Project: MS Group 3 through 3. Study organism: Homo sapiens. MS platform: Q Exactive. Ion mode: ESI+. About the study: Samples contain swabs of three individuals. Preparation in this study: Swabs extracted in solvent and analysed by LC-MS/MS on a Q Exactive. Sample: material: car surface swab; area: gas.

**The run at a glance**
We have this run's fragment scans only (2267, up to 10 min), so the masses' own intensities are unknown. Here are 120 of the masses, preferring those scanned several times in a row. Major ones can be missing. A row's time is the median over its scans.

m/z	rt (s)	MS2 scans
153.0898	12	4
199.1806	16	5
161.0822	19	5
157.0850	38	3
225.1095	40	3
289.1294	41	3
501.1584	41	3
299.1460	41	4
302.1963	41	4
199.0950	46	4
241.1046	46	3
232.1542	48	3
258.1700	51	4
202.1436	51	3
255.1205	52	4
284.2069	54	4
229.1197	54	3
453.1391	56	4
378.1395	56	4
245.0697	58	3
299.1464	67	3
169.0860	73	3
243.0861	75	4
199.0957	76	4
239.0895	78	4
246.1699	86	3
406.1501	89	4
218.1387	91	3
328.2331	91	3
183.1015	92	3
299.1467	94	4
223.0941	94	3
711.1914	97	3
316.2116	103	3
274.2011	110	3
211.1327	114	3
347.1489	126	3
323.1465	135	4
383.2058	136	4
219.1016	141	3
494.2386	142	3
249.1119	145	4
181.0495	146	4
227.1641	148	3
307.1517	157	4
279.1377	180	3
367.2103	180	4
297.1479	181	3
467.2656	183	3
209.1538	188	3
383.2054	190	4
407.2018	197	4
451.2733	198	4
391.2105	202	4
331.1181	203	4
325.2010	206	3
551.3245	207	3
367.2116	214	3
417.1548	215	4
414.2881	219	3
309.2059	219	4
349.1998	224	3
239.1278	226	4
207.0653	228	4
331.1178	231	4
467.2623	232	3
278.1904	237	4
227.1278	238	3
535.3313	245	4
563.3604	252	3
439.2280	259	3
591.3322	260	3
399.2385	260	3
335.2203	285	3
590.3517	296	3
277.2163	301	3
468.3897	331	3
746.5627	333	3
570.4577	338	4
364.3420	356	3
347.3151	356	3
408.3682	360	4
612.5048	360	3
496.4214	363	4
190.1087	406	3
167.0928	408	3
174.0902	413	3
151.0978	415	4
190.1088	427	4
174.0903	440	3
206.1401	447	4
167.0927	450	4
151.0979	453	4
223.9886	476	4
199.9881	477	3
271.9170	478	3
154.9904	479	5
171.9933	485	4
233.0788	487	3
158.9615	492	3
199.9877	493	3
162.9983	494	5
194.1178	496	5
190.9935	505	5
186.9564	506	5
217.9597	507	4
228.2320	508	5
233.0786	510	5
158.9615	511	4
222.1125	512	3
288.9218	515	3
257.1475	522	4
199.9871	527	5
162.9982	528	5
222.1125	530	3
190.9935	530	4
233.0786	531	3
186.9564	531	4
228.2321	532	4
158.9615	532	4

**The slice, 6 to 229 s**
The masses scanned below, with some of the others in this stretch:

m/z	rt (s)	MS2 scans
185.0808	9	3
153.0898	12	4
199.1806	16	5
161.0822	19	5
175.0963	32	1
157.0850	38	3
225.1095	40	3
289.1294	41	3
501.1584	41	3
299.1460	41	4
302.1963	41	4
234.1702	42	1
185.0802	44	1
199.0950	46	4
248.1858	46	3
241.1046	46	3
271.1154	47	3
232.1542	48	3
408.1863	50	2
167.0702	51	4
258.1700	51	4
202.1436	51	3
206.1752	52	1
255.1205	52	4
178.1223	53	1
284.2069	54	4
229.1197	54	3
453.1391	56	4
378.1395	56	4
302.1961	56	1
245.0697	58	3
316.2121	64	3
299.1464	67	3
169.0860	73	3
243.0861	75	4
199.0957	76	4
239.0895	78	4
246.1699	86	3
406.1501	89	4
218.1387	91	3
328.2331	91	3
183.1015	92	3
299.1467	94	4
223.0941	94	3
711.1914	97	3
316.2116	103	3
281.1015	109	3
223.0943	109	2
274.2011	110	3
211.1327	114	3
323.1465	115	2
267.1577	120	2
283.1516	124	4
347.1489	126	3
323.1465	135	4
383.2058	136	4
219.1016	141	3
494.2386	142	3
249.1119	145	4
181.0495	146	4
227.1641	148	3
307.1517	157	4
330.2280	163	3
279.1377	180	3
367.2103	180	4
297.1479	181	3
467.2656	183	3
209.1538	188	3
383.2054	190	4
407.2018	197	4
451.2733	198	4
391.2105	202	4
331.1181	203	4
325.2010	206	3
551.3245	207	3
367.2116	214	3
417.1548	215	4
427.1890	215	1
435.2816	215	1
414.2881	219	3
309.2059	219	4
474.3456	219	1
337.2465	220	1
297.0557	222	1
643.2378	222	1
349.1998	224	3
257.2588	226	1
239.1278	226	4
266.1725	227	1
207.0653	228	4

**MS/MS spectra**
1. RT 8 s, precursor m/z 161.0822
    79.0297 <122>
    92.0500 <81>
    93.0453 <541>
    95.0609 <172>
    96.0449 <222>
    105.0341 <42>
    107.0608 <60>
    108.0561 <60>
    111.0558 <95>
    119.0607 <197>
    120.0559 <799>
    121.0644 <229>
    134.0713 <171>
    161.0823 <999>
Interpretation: Composition C8H9N4+; not identified further. Estimated probability 0.97.
Peak assignments:
161.0823 = C8H9N4+ precursor
134.0713 = C7H8N3+
121.0644 = C6H7N3+•
120.0559 = C6H6N3+
119.0607 = C7H7N2+
108.0561 = C5H6N3+
107.0608 = C6H7N2+
95.0609 = C5H7N2+
93.0453 = C5H5N2+
92.0500 = C6H6N+
79.0297 = C4H3N2+

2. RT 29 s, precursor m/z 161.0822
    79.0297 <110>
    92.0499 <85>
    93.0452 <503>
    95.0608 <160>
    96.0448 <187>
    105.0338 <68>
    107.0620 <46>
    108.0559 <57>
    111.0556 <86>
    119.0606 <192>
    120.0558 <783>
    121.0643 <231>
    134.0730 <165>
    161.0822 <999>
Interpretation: Composition C8H9N4+; not identified further. Estimated probability 0.97.
Peak assignments:
161.0822 = C8H9N4+ precursor
121.0643 = C6H7N3+•
120.0558 = C6H6N3+
119.0606 = C7H7N2+
108.0559 = C5H6N3+
95.0608 = C5H7N2+
93.0452 = C5H5N2+
92.0499 = C6H6N+
79.0297 = C4H3N2+

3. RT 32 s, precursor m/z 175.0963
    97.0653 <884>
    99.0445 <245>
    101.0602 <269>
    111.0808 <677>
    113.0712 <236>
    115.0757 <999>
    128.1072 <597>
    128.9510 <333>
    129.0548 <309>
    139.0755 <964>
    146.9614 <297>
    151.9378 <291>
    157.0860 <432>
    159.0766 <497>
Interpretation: C8H15O4+; most likely C8H14O4 as [M+H]+. No structure assigned. Estimated probability 0.93.
Peak assignments:
157.0860 = C8H13O3+
139.0755 = C8H11O2+
129.0548 = C6H9O3+
115.0757 = C6H11O2+
111.0808 = C7H11O+
101.0602 = C5H9O2+
99.0445 = C5H7O2+
97.0653 = C6H9O+

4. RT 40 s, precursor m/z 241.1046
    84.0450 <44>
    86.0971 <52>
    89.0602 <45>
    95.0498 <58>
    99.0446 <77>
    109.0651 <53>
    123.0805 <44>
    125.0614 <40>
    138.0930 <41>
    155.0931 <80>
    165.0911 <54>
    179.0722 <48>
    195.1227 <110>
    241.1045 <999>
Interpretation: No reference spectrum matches. Formula: undetermined. Fragments with one fitting formula: 155.0931 C6H11N4O+, 99.0446 C5H7O2+, 89.0602 C4H9O2+.

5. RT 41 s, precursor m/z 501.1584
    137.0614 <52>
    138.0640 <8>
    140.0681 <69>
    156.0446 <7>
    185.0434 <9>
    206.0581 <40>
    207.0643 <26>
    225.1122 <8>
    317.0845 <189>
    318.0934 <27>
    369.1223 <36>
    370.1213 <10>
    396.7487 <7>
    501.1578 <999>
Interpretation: C20H30NaO13+; most likely C20H30O13 as [M+Na]+. No structure assigned. This scan alone may not settle the call. Estimated probability 0.90.
Peak assignments:
501.1578 = C20H30NaO13+ precursor
317.0845 = C11H18NaO9+
225.1122 = C12H17O4+
206.0581 = C11H10O4+•

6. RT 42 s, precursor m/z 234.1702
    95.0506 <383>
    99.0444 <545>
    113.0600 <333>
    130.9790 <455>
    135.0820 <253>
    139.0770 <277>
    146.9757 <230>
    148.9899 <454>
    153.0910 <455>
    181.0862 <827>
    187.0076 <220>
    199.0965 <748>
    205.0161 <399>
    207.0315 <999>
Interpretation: C11H24NO4+; most likely C11H20O4 as [M+NH4]+. No structure assigned. Much of the strong signal is not assigned to this ion.

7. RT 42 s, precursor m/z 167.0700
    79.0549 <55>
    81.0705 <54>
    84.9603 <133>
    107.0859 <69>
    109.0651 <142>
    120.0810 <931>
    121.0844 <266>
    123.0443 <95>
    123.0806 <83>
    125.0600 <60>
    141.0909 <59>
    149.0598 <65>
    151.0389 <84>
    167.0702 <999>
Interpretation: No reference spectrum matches. Formula: undetermined. Fragments with one fitting formula: 125.0600 C7H9O2+, 123.0443 C7H7O2+, 109.0651 C7H9O+, 107.0859 C8H11+, 81.0705 C6H9+, 79.0549 C6H7+.

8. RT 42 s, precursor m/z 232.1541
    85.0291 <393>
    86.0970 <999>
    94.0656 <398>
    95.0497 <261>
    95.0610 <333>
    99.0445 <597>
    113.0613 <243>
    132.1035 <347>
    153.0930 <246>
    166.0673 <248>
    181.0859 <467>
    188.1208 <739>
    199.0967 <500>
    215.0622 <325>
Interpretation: Tentative composition C11H22NO4+. Much of the strong signal is not assigned to this ion.

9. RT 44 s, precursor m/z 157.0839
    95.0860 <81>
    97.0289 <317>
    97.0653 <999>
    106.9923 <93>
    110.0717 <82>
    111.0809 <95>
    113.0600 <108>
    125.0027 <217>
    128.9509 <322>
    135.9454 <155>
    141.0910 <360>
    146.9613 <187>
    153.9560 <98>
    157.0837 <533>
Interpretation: Tentative composition C6H14NaO3+. This spectrum alone may not be enough to confirm it.

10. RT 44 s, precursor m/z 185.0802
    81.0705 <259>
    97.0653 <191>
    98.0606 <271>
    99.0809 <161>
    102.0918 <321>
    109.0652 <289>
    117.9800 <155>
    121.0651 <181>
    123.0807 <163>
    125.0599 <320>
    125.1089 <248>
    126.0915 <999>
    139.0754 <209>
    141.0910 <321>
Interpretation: C9H13O4+; most likely C9H12O4 as [M+H]+. No structure assigned. Estimated probability 0.78.
Candidates for C9H12O4 [M+H]+, with the chance of each:
15% Vanylglycol, COc1cc(C(O)CO)ccc1O
85% not listed
Peak assignments:
141.0910 = C8H13O2+
139.0754 = C8H11O2+
125.0599 = C7H9O2+
121.0651 = C8H9O+
109.0652 = C7H9O+
99.0809 = C6H11O+
97.0653 = C6H9O+
81.0705 = C6H9+

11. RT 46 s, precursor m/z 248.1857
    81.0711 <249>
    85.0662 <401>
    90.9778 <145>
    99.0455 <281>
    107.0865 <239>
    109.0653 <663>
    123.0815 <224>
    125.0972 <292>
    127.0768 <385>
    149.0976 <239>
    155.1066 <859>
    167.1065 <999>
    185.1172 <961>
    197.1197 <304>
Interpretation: C12H26NO4+; most likely C12H22O4 as [M+NH4]+. No structure assigned. Estimated probability 0.79.
Peak assignments:
185.1172 = C10H17O3+
167.1065 = C10H15O2+
155.1066 = C9H15O2+
109.0653 = C7H9O+
107.0865 = C8H11+

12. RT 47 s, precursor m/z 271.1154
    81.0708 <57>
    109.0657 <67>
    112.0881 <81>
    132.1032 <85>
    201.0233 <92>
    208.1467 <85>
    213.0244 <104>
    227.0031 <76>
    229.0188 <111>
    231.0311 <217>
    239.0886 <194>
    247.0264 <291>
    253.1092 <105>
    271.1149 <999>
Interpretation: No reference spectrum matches. Formula: undetermined. Losses from the precursor: CH4O to 239.0886.

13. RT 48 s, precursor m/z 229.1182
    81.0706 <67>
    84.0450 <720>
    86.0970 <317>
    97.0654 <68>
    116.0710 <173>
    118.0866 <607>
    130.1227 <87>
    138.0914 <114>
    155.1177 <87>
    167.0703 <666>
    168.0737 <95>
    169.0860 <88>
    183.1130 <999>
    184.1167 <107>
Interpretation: [M+H]+ of C10H16N2O4; a weak lead is Pyroglutamylvaline, CC(C)C(NC(=O)C1CCC(=O)N1)C(=O)O or something close to it. Estimated probability 0.58.
Peak assignments:
183.1130 = C9H15N2O2+
169.0860 = C9H13O3+
167.0703 = C9H11O3+
155.1177 = C8H15N2O+
138.0914 = C8H12NO+
130.1227 = C7H16NO+
118.0866 = C5H12NO2+
116.0710 = C5H10NO2+
97.0654 = C6H9O+
86.0970 = C5H12N+
84.0450 = C4H6NO+
81.0706 = C6H9+

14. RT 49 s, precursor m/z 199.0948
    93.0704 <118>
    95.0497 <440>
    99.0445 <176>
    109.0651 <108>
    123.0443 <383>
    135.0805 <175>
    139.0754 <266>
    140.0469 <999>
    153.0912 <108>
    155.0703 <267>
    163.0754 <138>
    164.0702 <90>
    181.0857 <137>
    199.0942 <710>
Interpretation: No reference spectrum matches. Formula: undetermined. Fragments with one fitting formula: 155.0703 C8H11O3+, 135.0805 C9H11O+, 123.0443 C7H7O2+.

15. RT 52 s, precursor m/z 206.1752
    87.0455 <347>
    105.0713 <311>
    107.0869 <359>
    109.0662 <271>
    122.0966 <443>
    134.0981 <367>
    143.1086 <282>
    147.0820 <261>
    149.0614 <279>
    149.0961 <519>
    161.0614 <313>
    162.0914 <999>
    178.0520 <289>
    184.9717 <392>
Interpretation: Tentative composition C10H24NO3+. Much of the strong signal is not assigned to this ion.

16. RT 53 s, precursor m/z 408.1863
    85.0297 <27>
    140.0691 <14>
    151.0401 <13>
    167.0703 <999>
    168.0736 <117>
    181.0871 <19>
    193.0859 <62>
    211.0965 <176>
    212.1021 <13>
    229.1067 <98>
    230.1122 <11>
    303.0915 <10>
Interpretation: [M+NH4]+ of C17H26O10; a weak lead is COc1cc(CC(O)CO)cc(OC)c1OC1OC(CO)C(O)C(O)C1O or something close to it. Estimated probability 0.53.
Peak assignments:
229.1067 = C11H17O5+
211.0965 = C11H15O4+
193.0859 = C11H13O3+
167.0703 = C9H11O3+

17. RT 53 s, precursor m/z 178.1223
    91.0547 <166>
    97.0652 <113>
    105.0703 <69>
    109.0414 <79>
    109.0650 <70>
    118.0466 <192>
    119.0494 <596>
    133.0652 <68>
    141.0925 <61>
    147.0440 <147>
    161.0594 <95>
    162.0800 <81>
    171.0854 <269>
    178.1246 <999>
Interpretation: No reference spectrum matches. Formula: undetermined. Losses from the precursor: C2H7N to 133.0652, C3H9N to 119.0494. Fragments with one fitting formula: 109.0650 C7H9O+, 105.0703 C8H9+, 97.0652 C6H9O+, 91.0547 C7H7+.

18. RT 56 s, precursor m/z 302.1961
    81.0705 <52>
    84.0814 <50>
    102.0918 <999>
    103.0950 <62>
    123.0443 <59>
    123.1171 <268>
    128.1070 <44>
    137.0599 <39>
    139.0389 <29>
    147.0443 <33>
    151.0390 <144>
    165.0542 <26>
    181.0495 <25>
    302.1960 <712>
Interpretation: [M+H]+ of C15H27NO5, probably CC1(C)CC(OC(=O)CCC(=O)O)CC(C)(C)N1CCO. Estimated probability 0.71.
Candidates for C15H27NO5 [M+H]+, with the chance of each:
71% CC1(C)CC(OC(=O)CCC(=O)O)CC(C)(C)N1CCO
29% not listed
Peak assignments:
302.1960 = C15H28NO5+ precursor
151.0390 = C8H7O3+
128.1070 = C7H14NO+
123.1171 = C9H15+
123.0443 = C7H7O2+
102.0918 = C5H12NO+
84.0814 = C5H10N+ tetrahydropyridinium (piperidine type)
81.0705 = C6H9+

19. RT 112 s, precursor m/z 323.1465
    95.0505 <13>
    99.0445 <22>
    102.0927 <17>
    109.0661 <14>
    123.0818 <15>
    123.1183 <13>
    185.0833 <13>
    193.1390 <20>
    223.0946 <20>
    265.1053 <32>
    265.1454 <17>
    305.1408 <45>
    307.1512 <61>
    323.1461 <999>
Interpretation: C15H24NaO6+; most likely C15H24O6 as [M+Na]+. No structure assigned.

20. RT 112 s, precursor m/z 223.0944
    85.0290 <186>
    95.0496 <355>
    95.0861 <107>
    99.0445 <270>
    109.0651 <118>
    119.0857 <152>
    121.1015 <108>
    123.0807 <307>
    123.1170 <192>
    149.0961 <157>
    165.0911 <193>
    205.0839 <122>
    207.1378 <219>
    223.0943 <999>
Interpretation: C10H16NaO4+; most likely C10H16O4 as [M+Na]+. No structure assigned. Estimated probability 0.84.
Peak assignments:
223.0943 = C10H16NaO4+ precursor
205.0839 = C10H14NaO3+
165.0911 = C10H13O2+
149.0961 = C10H13O+
121.1015 = C9H13+
119.0857 = C9H11+
109.0651 = C7H9O+
99.0445 = C5H7O2+
95.0861 = C7H11+
95.0496 = C6H7O+
85.0290 = C4H5O2+

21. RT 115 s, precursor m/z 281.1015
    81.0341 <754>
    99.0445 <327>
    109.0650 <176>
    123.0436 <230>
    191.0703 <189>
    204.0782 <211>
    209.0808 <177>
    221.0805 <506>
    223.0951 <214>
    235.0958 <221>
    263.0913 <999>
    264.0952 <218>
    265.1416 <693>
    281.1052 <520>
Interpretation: Tentative composition C14H17O6+. Estimated probability 0.59.
Peak assignments:
281.1052 = C14H17O6+ precursor
263.0913 = C14H15O5+
235.0958 = C13H15O4+
221.0805 = C12H13O4+
209.0808 = C11H13O4+
204.0782 = C12H12O3+•
191.0703 = C11H11O3+
123.0436 = C7H7O2+
109.0650 = C7H9O+
99.0445 = C5H7O2+
81.0341 = C5H5O+

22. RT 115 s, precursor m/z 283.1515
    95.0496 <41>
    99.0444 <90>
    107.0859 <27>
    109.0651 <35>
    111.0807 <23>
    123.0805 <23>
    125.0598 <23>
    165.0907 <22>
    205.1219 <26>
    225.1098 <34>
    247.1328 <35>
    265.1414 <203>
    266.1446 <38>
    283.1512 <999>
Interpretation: C13H24NaO5+; most likely C13H24O5 as [M+Na]+. No structure assigned. This scan alone may not settle the call. Estimated probability 0.78.
Peak assignments:
283.1512 = C13H24NaO5+ precursor
265.1414 = C13H22NaO4+
225.1098 = C10H18NaO4+
205.1219 = C13H17O2+
165.0907 = C10H13O2+
125.0598 = C7H9O2+
111.0807 = C7H11O+
109.0651 = C7H9O+
107.0859 = C8H11+
99.0444 = C5H7O2+
95.0496 = C6H7O+

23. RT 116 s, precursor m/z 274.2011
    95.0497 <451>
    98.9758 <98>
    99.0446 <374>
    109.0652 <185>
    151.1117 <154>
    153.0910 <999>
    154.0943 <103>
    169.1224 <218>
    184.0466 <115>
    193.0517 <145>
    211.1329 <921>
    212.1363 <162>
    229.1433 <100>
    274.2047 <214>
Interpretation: C14H28NO4+; most likely C14H24O4 as [M+NH4]+. No structure assigned. Estimated probability 0.85.
Peak assignments:
274.2047 = C14H28NO4+ precursor
229.1433 = C12H21O4+
211.1329 = C12H19O3+
169.1224 = C10H17O2+
109.0652 = C7H9O+
99.0446 = C5H7O2+
95.0497 = C6H7O+

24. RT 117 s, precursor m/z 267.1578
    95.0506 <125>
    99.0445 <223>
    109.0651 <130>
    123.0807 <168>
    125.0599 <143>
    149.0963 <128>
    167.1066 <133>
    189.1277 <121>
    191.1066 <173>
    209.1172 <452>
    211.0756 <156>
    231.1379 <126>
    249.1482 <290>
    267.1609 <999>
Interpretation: C15H23O4+; most likely C15H22O4 as [M+H]+. No structure assigned. Estimated probability 0.79.
Peak assignments:
267.1609 = C15H23O4+ precursor
249.1482 = C15H21O3+
231.1379 = C15H19O2+
209.1172 = C12H17O3+
191.1066 = C12H15O2+
189.1277 = C13H17O+
167.1066 = C10H15O2+
149.0963 = C10H13O+
125.0599 = C7H9O2+
109.0651 = C7H9O+
99.0445 = C5H7O2+

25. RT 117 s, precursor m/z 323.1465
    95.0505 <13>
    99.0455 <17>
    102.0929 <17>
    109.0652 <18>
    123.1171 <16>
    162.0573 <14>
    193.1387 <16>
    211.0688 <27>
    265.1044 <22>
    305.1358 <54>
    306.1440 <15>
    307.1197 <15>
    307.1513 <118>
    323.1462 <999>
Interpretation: C15H24NaO6+; most likely C15H24O6 as [M+Na]+. No structure assigned.

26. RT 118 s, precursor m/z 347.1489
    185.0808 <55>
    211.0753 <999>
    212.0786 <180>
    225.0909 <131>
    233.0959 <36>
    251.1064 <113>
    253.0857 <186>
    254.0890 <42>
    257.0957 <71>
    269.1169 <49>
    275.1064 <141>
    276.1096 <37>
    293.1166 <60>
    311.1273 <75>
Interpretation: [M+H]+ of C19H22O6; a weak lead is Oc1ccc2cc1-c1cc(ccc1O)CC(O)C(O)CC(O)C(O)C2 or something close to it. Estimated probability 0.51.
Candidates for C19H22O6 [M+H]+, with the chance of each:
35% Oc1ccc2cc1-c1cc(ccc1O)CC(O)C(O)CC(O)C(O)C2
11% Oc1ccc2cc1-c1cc(ccc1O)CC(O)C(O)C(O)CC(O)C2
54% not listed
Peak assignments:
311.1273 = C19H19O4+
293.1166 = C19H17O3+
275.1064 = C19H15O2+
269.1169 = C17H17O3+
257.0957 = C19H13O+
253.0857 = C16H13O3+
251.1064 = C17H15O2+
225.0909 = C15H13O2+
211.0753 = C14H11O2+
185.0808 = C9H13O4+

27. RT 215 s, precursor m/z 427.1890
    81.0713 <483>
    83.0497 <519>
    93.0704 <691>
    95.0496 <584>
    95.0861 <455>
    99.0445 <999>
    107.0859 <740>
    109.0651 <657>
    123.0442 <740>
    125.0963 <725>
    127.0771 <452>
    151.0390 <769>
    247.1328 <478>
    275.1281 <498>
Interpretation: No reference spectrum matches. Tentative formulas, best first: C21H32O7P+ 0.34; C28H27O4+ 0.15. Fragments with one fitting formula: 123.0442 C7H7O2+, 109.0651 C7H9O+, 107.0859 C8H11+, 99.0445 C5H7O2+, 95.0861 C7H11+, 95.0496 C6H7O+, 93.0704 C7H9+, 83.0497 C5H7O+.

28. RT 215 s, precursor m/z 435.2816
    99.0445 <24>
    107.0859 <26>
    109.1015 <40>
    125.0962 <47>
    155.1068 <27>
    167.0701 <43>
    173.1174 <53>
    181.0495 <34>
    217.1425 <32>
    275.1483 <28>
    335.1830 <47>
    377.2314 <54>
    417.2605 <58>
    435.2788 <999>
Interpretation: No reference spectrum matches. Formula: undetermined. Fragments with one fitting formula: 173.1174 C9H17O3+, 155.1068 C9H15O2+, 109.1015 C8H13+, 107.0859 C8H11+, 99.0445 C5H7O2+.

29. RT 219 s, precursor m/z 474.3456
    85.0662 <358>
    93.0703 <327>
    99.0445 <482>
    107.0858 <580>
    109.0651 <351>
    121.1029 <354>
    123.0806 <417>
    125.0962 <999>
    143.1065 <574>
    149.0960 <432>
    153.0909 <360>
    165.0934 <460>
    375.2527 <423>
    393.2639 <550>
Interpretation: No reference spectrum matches. Formula: undetermined. Fragments with one fitting formula: 149.0960 C10H13O+, 143.1065 C8H15O2+, 109.0651 C7H9O+, 107.0858 C8H11+, 99.0445 C5H7O2+, 93.0703 C7H9+.

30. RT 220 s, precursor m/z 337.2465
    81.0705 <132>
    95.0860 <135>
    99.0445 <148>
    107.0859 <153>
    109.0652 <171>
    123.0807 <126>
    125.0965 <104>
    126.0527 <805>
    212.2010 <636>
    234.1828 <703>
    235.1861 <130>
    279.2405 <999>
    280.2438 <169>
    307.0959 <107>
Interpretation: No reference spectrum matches. Formula: undetermined. Fragments with one fitting formula: 109.0652 C7H9O+, 107.0859 C8H11+, 99.0445 C5H7O2+, 95.0860 C7H11+, 81.0705 C6H9+.

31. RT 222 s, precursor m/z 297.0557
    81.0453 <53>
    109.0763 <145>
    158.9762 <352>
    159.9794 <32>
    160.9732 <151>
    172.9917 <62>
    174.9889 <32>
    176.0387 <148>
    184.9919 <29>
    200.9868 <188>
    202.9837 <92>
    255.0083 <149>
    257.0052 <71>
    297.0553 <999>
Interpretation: [M+H]+ of C14H14Cl2N2O, probably imazalil, C=CCOC(Cn1ccnc1)c1ccc(Cl)cc1Cl. Estimated probability 0.86.
Candidates for C14H14Cl2N2O [M+H]+, with the chance of each:
86% imazalil, C=CCOC(Cn1ccnc1)c1ccc(Cl)cc1Cl
14% not listed
Peak assignments:
297.0553 = C14H15Cl2N2O+ precursor
255.0083 = C11H9Cl2N2O+
200.9868 = C9H7Cl2O+
184.9919 = C9H7Cl2+
176.0387 = C11H9Cl+•
172.9917 = C8H7Cl2+
158.9762 = C7H5Cl2+
109.0763 = C6H9N2+
81.0453 = C4H5N2+ (piece *Cn1ccnc1)

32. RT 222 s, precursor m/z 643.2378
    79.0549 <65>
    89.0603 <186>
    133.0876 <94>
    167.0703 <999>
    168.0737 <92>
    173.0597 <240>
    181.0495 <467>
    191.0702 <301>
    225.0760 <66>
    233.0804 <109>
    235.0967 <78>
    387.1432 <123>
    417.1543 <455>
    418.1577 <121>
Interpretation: C33H39O13+; most likely C33H38O13 as [M+H]+. No structure assigned. Estimated probability 0.89. Likely class: Furanoid lignans.
Peak assignments:
417.1543 = C22H25O8+
387.1432 = C21H23O7+
235.0967 = C13H15O4+
233.0804 = C13H13O4+
225.0760 = C11H13O5+
191.0702 = C11H11O3+
181.0495 = C9H9O4+
173.0597 = C11H9O2+
167.0703 = C9H11O3+
89.0603 = C4H9O2+
79.0549 = C6H7+

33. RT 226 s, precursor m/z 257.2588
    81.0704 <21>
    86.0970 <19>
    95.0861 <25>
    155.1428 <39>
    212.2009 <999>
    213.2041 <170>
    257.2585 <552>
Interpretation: [M+H]+ of C15H32N2O, probably N-[3-(dimethylamino)propyl]decanamide, CCCCCCCCCC(=O)NCCCN(C)C. Estimated probability 0.79. Likely class: Fatty Acyls.
Candidates for C15H32N2O [M+H]+, with the chance of each:
79% N-[3-(dimethylamino)propyl]decanamide, CCCCCCCCCC(=O)NCCCN(C)C
21% not listed
Peak assignments:
257.2585 = C15H33N2O+ precursor
212.2009 = C13H26NO+

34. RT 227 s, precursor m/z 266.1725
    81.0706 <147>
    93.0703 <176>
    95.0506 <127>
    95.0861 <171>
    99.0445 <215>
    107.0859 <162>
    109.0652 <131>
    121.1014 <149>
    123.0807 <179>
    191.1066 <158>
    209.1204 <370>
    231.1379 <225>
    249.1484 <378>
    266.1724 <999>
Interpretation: Composition C13H25NNaO3+; not identified further. This ion alone may not settle the call. Estimated probability 0.96.
Peak assignments:
266.1724 = C13H25NNaO3+ precursor
121.1014 = C9H13+
109.0652 = C7H9O+
107.0859 = C8H11+
99.0445 = C5H7O2+
95.0861 = C7H11+
93.0703 = C7H9+
81.0706 = C6H9+

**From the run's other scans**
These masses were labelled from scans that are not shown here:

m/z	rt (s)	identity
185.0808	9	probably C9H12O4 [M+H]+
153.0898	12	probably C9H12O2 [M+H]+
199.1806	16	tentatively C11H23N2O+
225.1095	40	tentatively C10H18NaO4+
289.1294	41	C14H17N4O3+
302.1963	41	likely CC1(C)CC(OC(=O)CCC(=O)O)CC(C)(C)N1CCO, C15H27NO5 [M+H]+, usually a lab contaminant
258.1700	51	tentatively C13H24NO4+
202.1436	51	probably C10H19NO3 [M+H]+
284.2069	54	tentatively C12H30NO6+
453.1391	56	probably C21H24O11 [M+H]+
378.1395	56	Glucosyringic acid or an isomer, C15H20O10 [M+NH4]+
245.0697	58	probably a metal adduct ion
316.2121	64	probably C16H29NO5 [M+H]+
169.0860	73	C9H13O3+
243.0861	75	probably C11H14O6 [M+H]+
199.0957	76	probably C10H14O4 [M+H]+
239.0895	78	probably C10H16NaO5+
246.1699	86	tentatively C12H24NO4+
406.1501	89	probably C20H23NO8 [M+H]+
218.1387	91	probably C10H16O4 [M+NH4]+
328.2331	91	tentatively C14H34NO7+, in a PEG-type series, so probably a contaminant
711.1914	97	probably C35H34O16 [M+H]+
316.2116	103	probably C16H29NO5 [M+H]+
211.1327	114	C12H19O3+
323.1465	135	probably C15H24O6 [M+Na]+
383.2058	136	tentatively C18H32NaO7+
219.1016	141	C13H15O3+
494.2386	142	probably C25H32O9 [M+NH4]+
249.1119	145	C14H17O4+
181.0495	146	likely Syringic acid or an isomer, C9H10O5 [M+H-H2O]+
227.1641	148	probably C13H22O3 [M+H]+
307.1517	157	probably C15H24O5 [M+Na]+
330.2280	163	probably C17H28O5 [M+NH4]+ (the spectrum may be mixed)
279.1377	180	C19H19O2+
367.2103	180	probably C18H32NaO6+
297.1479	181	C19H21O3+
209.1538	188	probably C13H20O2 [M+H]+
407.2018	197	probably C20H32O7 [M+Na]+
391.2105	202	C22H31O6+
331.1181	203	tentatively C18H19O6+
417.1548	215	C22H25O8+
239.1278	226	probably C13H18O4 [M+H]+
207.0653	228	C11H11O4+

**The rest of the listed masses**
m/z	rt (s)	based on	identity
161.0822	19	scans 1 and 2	C8H9N4+
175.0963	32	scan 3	probably C8H14O4 [M+H]+
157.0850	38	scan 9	tentatively C6H14NaO3+
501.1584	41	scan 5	probably C20H30O13 [M+Na]+
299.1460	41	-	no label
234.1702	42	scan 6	probably C11H20O4 [M+NH4]+ (the spectrum may be mixed)
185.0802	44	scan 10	probably C9H12O4 [M+H]+
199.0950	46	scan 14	no label
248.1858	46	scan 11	probably C12H22O4 [M+NH4]+
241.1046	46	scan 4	no label
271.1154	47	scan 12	no label
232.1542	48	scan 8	tentatively C11H22NO4+ (the spectrum may be mixed)
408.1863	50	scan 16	tentatively COc1cc(CC(O)CO)cc(OC)c1OC1OC(CO)C(O)C(O)C1O or an isomer, C17H26O10 [M+NH4]+
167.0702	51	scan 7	no label
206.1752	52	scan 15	tentatively C10H24NO3+ (the spectrum may be mixed)
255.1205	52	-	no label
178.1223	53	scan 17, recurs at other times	no label (perhaps background, or a peak's tail)
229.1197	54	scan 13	tentatively Pyroglutamylvaline or an isomer, C10H16N2O4 [M+H]+
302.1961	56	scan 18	likely CC1(C)CC(OC(=O)CCC(=O)O)CC(C)(C)N1CCO, C15H27NO5 [M+H]+, usually a lab contaminant
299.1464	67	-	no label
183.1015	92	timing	probably [M+H-H2O]+ of the molecule that gives 218.1387 (C10H16O4)
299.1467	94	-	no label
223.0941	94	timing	probably [M+Na]+ of the molecule that gives 218.1387 (C10H16O4)
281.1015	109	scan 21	tentatively C14H17O6+
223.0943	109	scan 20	probably C10H16O4 [M+Na]+
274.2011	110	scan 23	probably C14H24O4 [M+NH4]+
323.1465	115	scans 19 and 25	probably C15H24O6 [M+Na]+
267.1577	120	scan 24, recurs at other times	probably C15H22O4 [M+H]+ (perhaps background, or a peak's tail)
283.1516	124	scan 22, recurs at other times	probably C13H24O5 [M+Na]+ (perhaps background, or a peak's tail)
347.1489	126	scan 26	tentatively Oc1ccc2cc1-c1cc(ccc1O)CC(O)C(O)CC(O)C(O)C2 or an isomer, C19H22O6 [M+H]+
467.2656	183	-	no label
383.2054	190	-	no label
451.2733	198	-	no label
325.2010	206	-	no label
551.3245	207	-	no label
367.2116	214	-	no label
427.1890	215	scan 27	no label
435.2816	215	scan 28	no label
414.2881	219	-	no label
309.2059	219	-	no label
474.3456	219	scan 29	no label
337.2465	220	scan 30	no label
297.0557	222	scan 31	likely imazalil, C14H14Cl2N2O [M+H]+
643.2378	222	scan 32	probably C33H38O13 [M+H]+
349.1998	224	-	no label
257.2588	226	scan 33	likely N-[3-(dimethylamino)propyl]decanamide, C15H32N2O [M+H]+, usually a lab contaminant
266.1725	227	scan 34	probably C13H25NNaO3+

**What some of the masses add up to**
- At 91 s, 3 masses probably come from one molecule, C10H16O4: 218.1387 [M+NH4]+, 223.0941 [M+Na]+ and 183.1015 [M+H-H2O]+.